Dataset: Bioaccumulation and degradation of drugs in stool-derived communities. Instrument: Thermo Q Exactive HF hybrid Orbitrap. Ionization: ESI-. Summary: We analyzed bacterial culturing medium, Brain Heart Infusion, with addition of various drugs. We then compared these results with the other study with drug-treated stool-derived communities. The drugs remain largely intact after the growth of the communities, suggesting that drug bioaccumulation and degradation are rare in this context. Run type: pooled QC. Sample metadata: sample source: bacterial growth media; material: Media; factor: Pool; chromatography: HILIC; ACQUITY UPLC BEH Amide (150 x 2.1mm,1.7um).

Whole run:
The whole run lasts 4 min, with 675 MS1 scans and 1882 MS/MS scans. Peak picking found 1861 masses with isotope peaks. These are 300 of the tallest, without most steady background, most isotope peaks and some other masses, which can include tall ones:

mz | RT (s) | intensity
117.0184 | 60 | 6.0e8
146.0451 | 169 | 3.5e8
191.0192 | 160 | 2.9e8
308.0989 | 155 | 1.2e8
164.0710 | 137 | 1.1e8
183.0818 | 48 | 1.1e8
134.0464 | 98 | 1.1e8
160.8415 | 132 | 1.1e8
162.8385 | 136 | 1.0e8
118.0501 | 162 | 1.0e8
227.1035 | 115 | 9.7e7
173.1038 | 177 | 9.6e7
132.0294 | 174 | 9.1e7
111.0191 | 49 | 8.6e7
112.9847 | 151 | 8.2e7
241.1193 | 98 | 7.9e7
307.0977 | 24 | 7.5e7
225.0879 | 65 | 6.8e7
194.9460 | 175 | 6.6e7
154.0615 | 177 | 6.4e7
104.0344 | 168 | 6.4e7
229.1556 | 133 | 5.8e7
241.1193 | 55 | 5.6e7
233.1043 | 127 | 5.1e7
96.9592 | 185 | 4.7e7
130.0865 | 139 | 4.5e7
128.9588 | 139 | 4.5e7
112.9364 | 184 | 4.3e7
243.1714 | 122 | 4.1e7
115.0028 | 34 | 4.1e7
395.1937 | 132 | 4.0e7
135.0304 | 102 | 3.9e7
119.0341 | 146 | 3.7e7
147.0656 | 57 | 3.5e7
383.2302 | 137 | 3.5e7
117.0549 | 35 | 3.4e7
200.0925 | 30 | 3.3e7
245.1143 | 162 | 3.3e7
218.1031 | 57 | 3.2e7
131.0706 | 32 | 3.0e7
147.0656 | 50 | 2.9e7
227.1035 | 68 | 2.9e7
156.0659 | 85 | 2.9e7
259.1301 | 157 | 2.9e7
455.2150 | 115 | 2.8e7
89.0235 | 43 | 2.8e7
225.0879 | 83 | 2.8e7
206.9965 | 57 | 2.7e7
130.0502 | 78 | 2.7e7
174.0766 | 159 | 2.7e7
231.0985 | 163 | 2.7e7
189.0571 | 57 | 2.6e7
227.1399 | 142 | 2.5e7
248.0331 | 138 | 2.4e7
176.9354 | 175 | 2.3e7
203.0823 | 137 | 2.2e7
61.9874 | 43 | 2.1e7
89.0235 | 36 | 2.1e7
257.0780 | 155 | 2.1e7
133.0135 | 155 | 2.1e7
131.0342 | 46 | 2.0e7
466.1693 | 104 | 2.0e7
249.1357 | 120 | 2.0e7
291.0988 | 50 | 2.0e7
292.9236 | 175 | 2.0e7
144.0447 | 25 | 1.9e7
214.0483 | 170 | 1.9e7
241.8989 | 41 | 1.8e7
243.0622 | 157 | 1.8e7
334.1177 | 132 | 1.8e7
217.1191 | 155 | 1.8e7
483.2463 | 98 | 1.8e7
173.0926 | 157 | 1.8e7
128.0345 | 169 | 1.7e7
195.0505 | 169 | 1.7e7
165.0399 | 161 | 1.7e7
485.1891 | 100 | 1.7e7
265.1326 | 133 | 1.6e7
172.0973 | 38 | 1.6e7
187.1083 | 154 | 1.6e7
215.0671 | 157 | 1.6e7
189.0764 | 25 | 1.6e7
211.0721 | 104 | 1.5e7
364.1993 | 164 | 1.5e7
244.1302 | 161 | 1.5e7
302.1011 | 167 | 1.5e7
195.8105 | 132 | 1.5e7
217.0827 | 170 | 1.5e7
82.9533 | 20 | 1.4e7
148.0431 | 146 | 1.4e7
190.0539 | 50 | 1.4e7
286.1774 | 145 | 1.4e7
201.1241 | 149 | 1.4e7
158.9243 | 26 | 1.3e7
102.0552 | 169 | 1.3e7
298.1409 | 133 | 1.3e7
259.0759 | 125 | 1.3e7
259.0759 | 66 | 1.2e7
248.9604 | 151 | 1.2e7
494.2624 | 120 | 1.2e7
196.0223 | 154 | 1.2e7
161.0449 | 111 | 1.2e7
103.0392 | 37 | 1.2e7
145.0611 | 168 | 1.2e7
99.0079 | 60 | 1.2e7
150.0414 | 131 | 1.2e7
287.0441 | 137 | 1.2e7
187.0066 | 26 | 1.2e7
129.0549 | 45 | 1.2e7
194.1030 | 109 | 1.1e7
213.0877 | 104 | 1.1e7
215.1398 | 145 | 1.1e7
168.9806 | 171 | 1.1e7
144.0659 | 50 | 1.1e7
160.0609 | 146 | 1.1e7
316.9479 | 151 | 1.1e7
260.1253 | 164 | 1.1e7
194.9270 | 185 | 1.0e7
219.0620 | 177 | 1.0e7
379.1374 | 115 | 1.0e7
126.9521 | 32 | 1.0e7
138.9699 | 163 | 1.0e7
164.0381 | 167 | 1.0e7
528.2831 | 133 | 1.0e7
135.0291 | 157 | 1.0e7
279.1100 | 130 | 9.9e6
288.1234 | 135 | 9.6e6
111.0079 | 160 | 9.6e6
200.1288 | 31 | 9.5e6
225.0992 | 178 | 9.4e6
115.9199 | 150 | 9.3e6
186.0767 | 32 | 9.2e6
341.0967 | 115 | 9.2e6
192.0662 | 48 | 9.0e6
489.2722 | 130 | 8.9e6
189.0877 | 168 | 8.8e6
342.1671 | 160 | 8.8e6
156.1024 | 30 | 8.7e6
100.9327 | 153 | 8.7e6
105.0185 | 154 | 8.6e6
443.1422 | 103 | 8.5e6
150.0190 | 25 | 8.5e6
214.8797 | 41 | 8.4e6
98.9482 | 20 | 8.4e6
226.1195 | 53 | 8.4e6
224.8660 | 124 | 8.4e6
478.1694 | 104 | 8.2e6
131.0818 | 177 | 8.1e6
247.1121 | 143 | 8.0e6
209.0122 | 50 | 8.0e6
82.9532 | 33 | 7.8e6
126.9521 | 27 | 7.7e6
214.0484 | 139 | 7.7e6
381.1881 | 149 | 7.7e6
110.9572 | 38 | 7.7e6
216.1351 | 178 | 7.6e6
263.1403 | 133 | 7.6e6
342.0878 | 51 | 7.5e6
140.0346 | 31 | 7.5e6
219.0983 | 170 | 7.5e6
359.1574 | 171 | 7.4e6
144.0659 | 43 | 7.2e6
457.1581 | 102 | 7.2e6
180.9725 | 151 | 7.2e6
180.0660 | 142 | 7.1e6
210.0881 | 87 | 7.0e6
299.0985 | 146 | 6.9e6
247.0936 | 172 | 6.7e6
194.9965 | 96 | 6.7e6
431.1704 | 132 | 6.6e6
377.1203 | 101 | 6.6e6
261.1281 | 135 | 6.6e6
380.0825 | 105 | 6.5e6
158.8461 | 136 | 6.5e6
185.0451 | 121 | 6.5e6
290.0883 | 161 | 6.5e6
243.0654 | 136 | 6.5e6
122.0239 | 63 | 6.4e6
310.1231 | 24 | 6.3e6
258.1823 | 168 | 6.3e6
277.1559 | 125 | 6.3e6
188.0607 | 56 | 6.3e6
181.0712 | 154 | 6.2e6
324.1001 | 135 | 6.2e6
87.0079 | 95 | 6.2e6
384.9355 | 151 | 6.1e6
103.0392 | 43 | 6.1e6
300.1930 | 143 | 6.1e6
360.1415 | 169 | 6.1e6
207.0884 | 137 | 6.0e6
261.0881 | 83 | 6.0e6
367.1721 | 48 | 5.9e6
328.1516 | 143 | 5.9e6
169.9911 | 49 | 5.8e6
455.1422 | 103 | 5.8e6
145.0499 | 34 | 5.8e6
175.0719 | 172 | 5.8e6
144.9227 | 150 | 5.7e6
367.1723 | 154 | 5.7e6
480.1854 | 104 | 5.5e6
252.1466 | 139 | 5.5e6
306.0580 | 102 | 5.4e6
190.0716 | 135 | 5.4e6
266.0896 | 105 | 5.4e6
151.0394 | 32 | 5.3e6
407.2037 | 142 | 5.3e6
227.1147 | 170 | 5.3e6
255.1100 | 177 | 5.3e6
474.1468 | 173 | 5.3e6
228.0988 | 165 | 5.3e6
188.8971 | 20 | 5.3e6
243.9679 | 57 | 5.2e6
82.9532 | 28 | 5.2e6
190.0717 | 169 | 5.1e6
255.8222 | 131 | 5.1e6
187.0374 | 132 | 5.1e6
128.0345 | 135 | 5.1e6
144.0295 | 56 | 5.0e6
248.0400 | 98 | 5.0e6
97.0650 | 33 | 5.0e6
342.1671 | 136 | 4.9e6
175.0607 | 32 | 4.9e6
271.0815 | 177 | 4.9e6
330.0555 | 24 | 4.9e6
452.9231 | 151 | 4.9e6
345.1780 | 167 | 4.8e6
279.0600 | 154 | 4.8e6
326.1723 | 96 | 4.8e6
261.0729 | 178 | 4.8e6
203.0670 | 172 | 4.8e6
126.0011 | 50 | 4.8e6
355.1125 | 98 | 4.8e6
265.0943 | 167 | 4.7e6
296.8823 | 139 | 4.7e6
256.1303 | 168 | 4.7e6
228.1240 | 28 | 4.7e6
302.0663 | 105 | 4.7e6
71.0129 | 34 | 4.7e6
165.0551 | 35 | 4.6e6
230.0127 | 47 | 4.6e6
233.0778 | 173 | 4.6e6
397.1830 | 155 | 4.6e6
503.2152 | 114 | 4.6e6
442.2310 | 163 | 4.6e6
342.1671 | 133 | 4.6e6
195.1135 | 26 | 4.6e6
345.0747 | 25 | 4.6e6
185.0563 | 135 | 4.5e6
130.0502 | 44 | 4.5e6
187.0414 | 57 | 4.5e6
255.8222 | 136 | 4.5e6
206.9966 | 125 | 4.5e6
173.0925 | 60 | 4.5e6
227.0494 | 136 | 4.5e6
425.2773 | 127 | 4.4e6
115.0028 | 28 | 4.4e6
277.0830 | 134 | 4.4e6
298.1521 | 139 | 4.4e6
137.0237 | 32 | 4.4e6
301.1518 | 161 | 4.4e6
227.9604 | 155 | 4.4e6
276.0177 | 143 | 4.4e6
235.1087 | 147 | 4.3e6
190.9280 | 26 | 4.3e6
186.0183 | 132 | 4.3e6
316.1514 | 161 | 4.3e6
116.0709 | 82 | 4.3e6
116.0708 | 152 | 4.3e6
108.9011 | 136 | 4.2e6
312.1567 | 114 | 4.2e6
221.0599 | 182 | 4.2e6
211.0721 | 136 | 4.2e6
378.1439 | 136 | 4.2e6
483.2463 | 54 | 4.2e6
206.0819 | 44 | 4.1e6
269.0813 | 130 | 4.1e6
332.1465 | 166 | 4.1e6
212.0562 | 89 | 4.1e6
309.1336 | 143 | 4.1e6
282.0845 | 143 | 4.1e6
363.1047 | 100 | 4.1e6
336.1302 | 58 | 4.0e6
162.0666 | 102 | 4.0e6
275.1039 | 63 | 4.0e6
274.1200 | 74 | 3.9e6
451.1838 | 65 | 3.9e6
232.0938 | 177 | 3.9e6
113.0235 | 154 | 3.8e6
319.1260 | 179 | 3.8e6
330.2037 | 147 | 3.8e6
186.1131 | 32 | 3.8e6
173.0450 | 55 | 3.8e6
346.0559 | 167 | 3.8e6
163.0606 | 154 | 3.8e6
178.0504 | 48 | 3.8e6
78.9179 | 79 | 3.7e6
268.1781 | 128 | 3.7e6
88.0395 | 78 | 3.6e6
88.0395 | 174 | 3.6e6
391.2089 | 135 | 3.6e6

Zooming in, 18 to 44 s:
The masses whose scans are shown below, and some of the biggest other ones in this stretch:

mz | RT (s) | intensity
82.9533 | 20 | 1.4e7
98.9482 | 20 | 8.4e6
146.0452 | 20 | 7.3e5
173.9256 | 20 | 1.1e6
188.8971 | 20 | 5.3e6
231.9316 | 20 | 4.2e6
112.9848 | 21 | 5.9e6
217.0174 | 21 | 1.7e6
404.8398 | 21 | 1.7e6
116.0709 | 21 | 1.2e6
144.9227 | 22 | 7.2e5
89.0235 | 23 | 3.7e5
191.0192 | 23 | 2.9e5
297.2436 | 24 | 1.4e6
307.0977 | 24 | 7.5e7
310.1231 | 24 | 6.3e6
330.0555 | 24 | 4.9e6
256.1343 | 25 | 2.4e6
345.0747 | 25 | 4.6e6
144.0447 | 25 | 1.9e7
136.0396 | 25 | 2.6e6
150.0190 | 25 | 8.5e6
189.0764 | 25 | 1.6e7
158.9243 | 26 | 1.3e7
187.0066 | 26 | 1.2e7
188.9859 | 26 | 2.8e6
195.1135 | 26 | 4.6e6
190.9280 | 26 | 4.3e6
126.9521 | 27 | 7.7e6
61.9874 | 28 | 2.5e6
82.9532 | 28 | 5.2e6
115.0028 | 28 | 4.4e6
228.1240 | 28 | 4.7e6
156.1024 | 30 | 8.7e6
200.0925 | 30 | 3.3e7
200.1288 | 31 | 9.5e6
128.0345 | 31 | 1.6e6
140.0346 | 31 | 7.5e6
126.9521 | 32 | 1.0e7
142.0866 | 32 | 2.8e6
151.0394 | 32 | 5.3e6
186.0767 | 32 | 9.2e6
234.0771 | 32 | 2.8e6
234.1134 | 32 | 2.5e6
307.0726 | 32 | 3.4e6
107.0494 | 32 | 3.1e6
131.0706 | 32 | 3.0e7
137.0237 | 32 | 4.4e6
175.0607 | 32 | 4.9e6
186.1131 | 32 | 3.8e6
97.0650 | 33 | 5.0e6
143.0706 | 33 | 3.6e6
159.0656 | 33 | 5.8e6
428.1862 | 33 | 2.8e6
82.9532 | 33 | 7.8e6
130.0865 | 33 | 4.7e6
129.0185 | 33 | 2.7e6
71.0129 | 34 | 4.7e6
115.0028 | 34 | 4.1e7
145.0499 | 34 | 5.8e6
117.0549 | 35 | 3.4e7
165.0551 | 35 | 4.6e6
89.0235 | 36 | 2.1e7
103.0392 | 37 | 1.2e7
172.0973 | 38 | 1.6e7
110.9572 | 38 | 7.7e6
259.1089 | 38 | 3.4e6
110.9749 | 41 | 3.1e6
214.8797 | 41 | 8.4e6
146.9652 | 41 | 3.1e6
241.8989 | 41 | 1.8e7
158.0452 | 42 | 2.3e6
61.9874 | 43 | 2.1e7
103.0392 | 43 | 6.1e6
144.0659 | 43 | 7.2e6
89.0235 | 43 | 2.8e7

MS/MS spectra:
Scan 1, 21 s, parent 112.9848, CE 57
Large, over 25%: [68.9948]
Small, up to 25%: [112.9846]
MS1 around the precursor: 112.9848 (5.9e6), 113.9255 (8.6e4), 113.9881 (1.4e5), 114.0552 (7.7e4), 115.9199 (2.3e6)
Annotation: [M-H]- of C2HF3O2, probably Trifluoroacetic acid, O=C(O)C(F)(F)F. Class: Carboxylic acids and derivatives. A better scan would help confirm this.
Chance of each structure for C2HF3O2 [M-H]-:
- Trifluoroacetic acid, O=C(O)C(F)(F)F: 78%
- not listed: 22%
Peaks:
- 68.9948: CF3-
- 112.9846: C2F3O2- precursor

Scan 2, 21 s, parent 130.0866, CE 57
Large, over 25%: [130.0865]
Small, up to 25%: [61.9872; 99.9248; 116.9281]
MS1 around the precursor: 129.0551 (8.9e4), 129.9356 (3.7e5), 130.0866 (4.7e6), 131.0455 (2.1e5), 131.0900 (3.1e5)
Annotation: Tentative composition C6H12NO2-. Possibly formed in the source.

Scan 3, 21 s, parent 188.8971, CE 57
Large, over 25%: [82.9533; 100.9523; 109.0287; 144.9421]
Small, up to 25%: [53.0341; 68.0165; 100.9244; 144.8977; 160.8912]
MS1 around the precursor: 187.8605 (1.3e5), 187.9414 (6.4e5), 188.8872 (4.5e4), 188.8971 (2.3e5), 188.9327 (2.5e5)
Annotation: Likely inorganic or metal-containing ion. The spectrum may be mixed.

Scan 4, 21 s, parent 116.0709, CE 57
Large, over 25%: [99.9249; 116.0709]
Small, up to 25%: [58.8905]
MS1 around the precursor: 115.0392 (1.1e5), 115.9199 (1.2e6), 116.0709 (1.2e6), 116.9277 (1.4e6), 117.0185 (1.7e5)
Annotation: Composition C5H10NO2-; not identified further. A better scan would help confirm this. The spectrum may be mixed.

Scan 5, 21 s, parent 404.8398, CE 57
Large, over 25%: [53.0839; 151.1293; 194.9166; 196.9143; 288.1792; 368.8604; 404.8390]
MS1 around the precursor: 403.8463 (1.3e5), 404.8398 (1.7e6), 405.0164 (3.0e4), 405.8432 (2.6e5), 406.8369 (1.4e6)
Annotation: Likely inorganic or metal-containing ion.

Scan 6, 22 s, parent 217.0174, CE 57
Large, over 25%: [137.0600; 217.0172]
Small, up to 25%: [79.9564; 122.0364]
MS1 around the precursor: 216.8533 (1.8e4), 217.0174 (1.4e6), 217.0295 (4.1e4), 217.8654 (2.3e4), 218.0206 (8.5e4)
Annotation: Ion C8H9O5S-, likely [M-H]- of C8H10O5S; structure open. Class: Organic sulfuric acids and derivatives.
Chance of each structure for C8H10O5S [M-H]-:
- 2-methoxy-4-methylphenol sulfate, COc1cc(C)ccc1OS(=O)(=O)O: 39%
- not listed: 61%
Peaks:
- 137.0600: C8H9O2-
- 217.0172: C8H9O5S- precursor

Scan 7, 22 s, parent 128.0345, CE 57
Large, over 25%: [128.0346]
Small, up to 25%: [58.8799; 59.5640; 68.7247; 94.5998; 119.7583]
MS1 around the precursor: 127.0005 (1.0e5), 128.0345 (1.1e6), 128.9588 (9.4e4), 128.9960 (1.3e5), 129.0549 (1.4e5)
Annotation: Composition C5H6NO3-; not identified further. A better scan would help confirm this.

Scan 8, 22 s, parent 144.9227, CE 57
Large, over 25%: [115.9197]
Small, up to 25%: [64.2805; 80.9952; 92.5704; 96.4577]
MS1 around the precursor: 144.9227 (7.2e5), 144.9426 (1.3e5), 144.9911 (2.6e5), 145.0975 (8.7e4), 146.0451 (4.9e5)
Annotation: Likely inorganic or metal-containing ion. A better scan would help confirm this.

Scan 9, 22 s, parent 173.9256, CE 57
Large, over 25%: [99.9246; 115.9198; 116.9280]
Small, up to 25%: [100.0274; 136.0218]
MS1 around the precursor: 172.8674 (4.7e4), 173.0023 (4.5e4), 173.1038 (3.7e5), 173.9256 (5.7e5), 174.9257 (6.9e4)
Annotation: Likely metal adduct ion.

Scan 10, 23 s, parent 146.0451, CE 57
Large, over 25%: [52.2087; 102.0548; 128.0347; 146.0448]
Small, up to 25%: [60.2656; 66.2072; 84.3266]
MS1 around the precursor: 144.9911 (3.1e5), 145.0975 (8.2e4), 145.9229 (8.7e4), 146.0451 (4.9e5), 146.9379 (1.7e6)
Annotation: [M-H]- of C5H9NO4; probably glutamic acid, NC(CCC(=O)O)C(=O)O or a near isomer. Class: Carboxylic acids and derivatives.
Chance of each structure for C5H9NO4 [M-H]-:
- glutamic acid, NC(CCC(=O)O)C(=O)O: 48%
- not listed: 52%
Peaks:
- 102.0548: C4H8NO2-
- 128.0347: C5H6NO3-
- 146.0448: C5H8NO4- precursor

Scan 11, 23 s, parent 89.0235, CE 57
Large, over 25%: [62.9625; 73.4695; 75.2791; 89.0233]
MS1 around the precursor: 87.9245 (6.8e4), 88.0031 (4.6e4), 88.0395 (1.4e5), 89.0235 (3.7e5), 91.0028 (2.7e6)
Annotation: Composition C3H5O3-; not identified further. A better scan would help confirm this. Much of the strong signal is not assigned to this ion.

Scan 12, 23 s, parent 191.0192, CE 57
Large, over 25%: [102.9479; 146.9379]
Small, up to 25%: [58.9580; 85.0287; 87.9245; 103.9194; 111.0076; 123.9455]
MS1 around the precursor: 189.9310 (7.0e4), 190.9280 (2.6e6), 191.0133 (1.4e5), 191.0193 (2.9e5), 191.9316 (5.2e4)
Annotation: Composition C6H7O7-; not identified further. Much of the strong signal is not assigned to this ion. The spectrum may be mixed.

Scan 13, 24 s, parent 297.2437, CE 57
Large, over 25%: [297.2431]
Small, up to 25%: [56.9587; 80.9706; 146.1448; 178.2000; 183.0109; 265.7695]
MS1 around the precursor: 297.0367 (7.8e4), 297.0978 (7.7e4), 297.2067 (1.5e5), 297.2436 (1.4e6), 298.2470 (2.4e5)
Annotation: Tentative composition C18H33O3-.

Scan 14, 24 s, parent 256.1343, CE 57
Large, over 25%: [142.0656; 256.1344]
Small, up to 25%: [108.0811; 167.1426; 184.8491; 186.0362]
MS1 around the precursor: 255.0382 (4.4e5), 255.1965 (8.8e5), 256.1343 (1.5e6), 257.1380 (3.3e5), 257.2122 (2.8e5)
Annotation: Tentative composition C16H18NO2-.
Peaks:
- 108.0811: C7H10N-
- 142.0656: C10H8N-
- 256.1344: C16H18NO2- precursor

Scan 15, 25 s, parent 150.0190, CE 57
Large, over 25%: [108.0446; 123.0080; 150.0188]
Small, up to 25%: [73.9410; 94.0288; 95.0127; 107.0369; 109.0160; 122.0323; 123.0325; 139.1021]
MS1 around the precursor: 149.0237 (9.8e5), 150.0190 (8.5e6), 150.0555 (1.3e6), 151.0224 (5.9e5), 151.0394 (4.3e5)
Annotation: Tentative composition C7H4NO3-.
Chance of each structure for C7H5NO3 [M-H]-:
- N-(3,6-dioxocyclohexa-1,4-dien-1-yl)formamide, O=CNC1=CC(=O)C=CC1=O: 7%
- 1,3-benzoxazole-4,7-diol, Oc1ccc(O)c2ocnc12: 6%
- O=CNC1=CC(=O)C(=O)C=C1 (in silico): 5%
- 1,3-benzoxazole-6,7-diol, Oc1ccc2ncoc2c1O: 3%
- not listed: 79%
Peaks:
- 94.0288: C5H4NO-
- 95.0127: C5H3O2-
- 150.0188: C7H4NO3- precursor

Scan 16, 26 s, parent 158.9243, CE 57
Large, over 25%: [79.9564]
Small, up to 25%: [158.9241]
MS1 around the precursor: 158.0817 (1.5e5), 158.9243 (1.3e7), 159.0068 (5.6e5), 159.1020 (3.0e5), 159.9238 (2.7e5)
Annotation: [M-H]- of CH4O3S3, probably (sulfodisulfanyl)methane, CSSS(=O)(=O)O. A better scan would help confirm this.
Chance of each structure for CH4O3S3 [M-H]-:
- (sulfodisulfanyl)methane, CSSS(=O)(=O)O: 74%
- not listed: 26%

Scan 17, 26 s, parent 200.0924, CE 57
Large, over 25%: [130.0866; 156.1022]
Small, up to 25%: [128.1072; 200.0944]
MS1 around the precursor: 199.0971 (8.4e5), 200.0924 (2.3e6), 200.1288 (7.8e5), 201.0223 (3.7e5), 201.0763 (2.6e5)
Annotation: Ion C9H14NO4-, likely [M-H]- of C9H15NO4; structure open.
Chance of each structure for C9H15NO4 [M-H]-:
- 4-methyl-2-(2-oxopropanoylamino)pentanoic acid, CC(=O)C(=O)NC(CC(C)C)C(=O)O: 10%
- not listed: 90%
Peaks:
- 128.1072: C7H14NO-
- 130.0866: C6H12NO2-
- 156.1022: C8H14NO2-

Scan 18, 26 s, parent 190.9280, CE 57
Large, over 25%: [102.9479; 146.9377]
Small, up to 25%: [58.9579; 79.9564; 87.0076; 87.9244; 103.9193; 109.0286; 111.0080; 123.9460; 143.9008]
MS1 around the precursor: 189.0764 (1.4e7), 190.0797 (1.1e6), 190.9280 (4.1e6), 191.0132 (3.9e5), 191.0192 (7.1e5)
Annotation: Likely inorganic or metal-containing ion.

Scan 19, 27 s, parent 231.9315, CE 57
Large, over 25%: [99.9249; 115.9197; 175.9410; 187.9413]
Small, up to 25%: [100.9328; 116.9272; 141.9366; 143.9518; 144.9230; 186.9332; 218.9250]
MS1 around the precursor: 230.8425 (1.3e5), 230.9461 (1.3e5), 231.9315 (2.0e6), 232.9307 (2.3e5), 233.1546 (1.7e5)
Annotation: Likely inorganic or metal-containing ion.

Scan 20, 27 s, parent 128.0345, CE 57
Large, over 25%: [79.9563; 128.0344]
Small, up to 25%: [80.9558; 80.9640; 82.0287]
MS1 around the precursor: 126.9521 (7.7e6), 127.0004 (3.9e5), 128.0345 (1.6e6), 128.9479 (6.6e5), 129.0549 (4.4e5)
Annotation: Tentative composition C5H6NO3-.

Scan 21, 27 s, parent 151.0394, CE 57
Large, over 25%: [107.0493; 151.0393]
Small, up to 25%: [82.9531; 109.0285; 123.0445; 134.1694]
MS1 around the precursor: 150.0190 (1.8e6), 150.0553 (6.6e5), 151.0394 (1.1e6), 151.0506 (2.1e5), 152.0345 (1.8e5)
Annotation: Ion C8H7O3-, likely [M-H]- of C8H8O3; structure open.
Chance of each structure for C8H8O3 [M-H]-:
- Mandelic acid, O=C(O)C(O)c1ccccc1: 17%
- P-Anisic acid, COc1ccc(C(=O)O)cc1: 4%
- 4-hydroxyphenylacetic acid, O=C(O)Cc1ccc(O)cc1: 4%
- 2-(hydroxymethyl)benzoic acid, O=C(O)c1ccccc1CO: 4%
- not listed: 71%
Peaks:
- 107.0493: C7H7O-
- 109.0285: C6H5O2-
- 123.0445: C7H7O2-
- 151.0393: C8H7O3- precursor

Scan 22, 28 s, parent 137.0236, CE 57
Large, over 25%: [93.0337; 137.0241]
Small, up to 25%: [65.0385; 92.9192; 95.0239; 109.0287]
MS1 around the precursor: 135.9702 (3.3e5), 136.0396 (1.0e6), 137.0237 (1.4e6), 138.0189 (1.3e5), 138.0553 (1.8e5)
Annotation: Ion C7H5O3-, likely [M-H]- of C7H6O3; structure open.
Chance of each structure for C7H6O3 [M-H]-:
- Salicylic acid, O=C(O)c1ccccc1O: 49%
- 4-Hydroxybenzoic acid, O=C(O)c1ccc(O)cc1: 18%
- not listed: 33%
Peaks:
- 93.0337: C6H5O-
- 109.0287: C6H5O2-
- 137.0241: C7H5O3- precursor

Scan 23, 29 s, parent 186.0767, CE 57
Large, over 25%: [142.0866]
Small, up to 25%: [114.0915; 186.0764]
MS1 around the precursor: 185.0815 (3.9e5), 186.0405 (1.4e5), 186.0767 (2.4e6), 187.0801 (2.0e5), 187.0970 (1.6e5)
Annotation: Ion C8H12NO4-, likely [M-H]- of C8H13NO4; structure open.
Peaks:
- 114.0915: C6H12NO-
- 142.0866: C7H12NO2-
- 186.0764: C8H12NO4- precursor

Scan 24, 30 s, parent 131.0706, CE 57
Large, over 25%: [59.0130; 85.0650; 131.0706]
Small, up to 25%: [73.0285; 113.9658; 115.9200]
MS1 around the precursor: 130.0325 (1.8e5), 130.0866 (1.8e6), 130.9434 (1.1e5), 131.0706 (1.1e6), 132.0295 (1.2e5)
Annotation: Composition C6H11O3-; not identified further.
Peaks:
- 59.0130: C2H3O2-
- 73.0285: C3H5O2-
- 85.0650: C5H9O-
- 131.0706: C6H11O3- precursor

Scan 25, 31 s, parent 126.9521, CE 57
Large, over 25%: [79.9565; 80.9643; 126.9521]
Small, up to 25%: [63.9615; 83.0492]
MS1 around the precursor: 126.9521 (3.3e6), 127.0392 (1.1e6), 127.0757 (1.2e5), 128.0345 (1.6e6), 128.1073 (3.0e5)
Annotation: Ion CH3O3S2-, likely [M-H]- of CH4O3S2; structure open.
Chance of each structure for CH4O3S2 [M-H]-:
- sulfanylmethanesulfonic acid, O=S(=O)(O)CS: 38%
- sulfosulfanylmethane, CSS(=O)(=O)O: 37%
- not listed: 25%
Peaks:
- 80.9643: HO3S-
- 126.9521: CH3O3S2- precursor

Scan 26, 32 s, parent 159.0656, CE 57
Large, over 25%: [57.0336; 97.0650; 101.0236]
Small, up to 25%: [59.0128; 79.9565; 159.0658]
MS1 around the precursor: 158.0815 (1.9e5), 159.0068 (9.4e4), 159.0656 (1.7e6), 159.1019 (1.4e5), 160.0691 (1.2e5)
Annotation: Composition C7H11O4-; not identified further.
Peaks:
- 57.0336: C3H5O-
- 97.0650: C6H9O-
- 101.0236: C4H5O3-
- 159.0658: C7H11O4- precursor

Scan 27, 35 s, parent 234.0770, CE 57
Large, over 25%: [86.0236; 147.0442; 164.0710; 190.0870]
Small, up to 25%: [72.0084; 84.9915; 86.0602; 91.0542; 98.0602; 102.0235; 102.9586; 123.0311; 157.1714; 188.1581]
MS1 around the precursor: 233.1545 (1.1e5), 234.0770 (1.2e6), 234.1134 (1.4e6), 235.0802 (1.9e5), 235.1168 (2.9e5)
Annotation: Ion C12H12NO4-, likely [M-H]- of C12H13NO4; structure open.
Chance of each structure for C12H13NO4 [M-H]-:
- 2-(2-oxopropanoylamino)-3-phenylpropanoic acid, CC(=O)C(=O)NC(Cc1ccccc1)C(=O)O: 29%
- 2-[[(2S)-oxirane-2-carbonyl]amino]-3-phenylpropanoic acid, O=C(O)C(Cc1ccccc1)NC(=O)C1CO1: 5%
- 2-(2-carboxyethylideneamino)-3-phenylpropanoic acid, O=C(O)CC=NC(Cc1ccccc1)C(=O)O: 4%
- not listed: 62%
Peaks:
- 72.0084: C2H2NO2-
- 84.9915: C3HO3-
- 86.0236: C3H4NO2-
- 86.0602: C4H8NO-
- 91.0542: C7H7-
- 98.0602: C5H8NO-
- 147.0442: C9H7O2-
- 164.0710: C9H10NO2-
- 190.0870: C11H12NO2-

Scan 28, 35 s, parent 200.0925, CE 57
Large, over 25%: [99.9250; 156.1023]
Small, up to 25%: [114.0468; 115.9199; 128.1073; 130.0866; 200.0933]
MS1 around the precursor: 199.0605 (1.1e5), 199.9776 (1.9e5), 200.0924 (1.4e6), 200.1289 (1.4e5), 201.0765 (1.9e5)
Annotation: Ion C9H14NO4-, likely [M-H]- of C9H15NO4; structure open.
Peaks:
- 128.1073: C7H14NO-
- 130.0866: C6H12NO2-
- 156.1023: C8H14NO2-
- 200.0933: C9H14NO4- precursor

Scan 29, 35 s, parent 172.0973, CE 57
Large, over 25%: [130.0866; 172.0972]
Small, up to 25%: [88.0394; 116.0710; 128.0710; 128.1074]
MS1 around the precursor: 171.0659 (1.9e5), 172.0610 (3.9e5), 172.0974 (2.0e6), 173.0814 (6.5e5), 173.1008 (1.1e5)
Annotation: Ion C8H14NO3-, likely [M-H]- of C8H15NO3; structure open. Class: Carboxylic acids and derivatives.
Chance of each structure for C8H15NO3 [M-H]-:
- N-acetyl-l-leucine, CC(=O)NC(CC(C)C)C(=O)O: 44%
- N-Acetyl-allo-isoleucine, CCC(C)C(NC(C)=O)C(=O)O: 8%
- not listed: 48%
Peaks:
- 88.0394: C3H6NO2-
- 116.0710: C5H10NO2-
- 128.0710: C6H10NO2-
- 128.1074: C7H14NO-
- 130.0866: C6H12NO2-
- 172.0972: C8H14NO3- precursor

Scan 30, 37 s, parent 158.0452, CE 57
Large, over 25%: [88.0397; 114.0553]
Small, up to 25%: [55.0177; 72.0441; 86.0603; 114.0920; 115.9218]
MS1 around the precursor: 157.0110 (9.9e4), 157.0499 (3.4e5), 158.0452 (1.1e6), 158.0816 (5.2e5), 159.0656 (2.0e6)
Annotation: Tentative composition C6H8NO4-.
Peaks:
- 55.0177: C3H3O-
- 72.0441: C3H6NO-
- 86.0603: C4H8NO-
- 88.0397: C3H6NO2-
- 114.0553: C5H8NO2-

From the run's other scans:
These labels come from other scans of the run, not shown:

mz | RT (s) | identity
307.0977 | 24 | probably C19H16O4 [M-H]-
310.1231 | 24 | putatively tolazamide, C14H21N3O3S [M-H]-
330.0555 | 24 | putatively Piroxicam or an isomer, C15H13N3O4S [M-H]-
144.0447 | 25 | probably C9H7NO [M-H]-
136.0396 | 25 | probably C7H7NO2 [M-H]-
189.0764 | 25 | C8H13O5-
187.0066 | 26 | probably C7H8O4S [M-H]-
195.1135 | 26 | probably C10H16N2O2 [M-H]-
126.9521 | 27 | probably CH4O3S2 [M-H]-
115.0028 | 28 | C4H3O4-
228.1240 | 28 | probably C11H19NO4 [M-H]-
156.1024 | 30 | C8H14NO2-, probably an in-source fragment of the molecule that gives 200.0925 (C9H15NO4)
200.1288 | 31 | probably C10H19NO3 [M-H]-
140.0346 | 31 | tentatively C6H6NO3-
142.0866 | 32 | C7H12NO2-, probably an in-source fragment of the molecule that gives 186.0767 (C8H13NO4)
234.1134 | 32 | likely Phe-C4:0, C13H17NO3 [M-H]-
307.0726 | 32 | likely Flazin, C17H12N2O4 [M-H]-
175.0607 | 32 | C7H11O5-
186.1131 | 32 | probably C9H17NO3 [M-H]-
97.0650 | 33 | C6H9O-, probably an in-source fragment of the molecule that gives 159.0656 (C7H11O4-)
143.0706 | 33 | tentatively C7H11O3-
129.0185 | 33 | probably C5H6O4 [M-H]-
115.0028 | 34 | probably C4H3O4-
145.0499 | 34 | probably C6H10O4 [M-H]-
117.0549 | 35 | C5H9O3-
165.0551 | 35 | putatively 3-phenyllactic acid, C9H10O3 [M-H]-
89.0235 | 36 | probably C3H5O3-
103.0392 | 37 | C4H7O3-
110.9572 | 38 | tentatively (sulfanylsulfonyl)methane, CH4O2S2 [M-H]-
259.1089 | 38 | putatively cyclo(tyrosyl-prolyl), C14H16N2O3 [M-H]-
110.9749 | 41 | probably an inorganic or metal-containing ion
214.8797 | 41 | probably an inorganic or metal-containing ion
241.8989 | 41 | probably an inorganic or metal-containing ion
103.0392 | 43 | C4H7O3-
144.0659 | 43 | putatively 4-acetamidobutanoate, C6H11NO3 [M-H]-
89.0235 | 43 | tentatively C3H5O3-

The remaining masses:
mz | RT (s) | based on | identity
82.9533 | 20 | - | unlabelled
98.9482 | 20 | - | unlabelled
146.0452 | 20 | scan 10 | likely glutamic acid or an isomer, C5H9NO4 [M-H]-
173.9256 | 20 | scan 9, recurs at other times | probably a metal adduct ion (perhaps background, or a peak's tail)
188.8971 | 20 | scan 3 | probably an inorganic or metal-containing ion
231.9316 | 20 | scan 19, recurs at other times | probably an inorganic or metal-containing ion (perhaps background, or a peak's tail)
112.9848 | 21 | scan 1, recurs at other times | likely Trifluoroacetic acid, C2HF3O2 [M-H]-, usually a lab contaminant (perhaps background, or a peak's tail)
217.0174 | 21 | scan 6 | probably C8H10O5S [M-H]-
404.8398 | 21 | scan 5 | probably an inorganic or metal-containing ion
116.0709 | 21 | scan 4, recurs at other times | probably C5H10NO2- (the spectrum may be mixed) (perhaps background, or a peak's tail)
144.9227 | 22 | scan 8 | probably an inorganic or metal-containing ion
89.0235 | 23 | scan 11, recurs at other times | probably C3H5O3- (the spectrum may be mixed) (perhaps background, or a peak's tail)
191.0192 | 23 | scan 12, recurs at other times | probably C6H7O7- (the spectrum may be mixed) (perhaps background, or a peak's tail)
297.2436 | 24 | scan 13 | tentatively C18H33O3-
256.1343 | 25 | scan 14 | tentatively C16H18NO2-
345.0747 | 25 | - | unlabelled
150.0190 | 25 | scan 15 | tentatively C7H4NO3-
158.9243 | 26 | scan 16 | likely (sulfodisulfanyl)methane, CH4O3S3 [M-H]-
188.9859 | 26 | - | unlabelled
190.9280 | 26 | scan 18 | probably an inorganic or metal-containing ion
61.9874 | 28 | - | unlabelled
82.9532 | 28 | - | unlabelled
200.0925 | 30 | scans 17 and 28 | probably C9H15NO4 [M-H]-
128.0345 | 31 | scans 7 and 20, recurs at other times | probably C5H6NO3- (perhaps background, or a peak's tail)
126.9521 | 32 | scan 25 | probably CH4O3S2 [M-H]-
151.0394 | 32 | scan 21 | probably C8H8O3 [M-H]-
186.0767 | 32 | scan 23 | probably C8H13NO4 [M-H]-
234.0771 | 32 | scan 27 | probably C12H13NO4 [M-H]-
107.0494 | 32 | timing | probably an in-source fragment of the molecule that gives 151.0394 (C8H8O3)
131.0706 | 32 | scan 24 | C6H11O3-
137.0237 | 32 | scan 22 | probably C7H6O3 [M-H]-
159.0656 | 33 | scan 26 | C7H11O4-
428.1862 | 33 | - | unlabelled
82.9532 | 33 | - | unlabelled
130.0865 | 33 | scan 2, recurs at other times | tentatively C6H12NO2- (perhaps background, or a peak's tail)
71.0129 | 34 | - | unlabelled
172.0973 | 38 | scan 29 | probably C8H15NO3 [M-H]-
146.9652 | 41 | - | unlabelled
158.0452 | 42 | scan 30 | tentatively C6H8NO4-
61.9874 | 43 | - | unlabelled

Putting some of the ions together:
- At 30 s, 2 masses probably come from one molecule, C9H15NO4: 200.0925 [M-H]- and 156.1024 fragment.
- At 32 s, 2 masses probably come from one molecule, C8H13NO4: 186.0767 [M-H]- and 142.0866 fragment.
- At 32 s, 2 masses probably come from one molecule, C8H8O3: 151.0394 [M-H]- and 107.0494 fragment.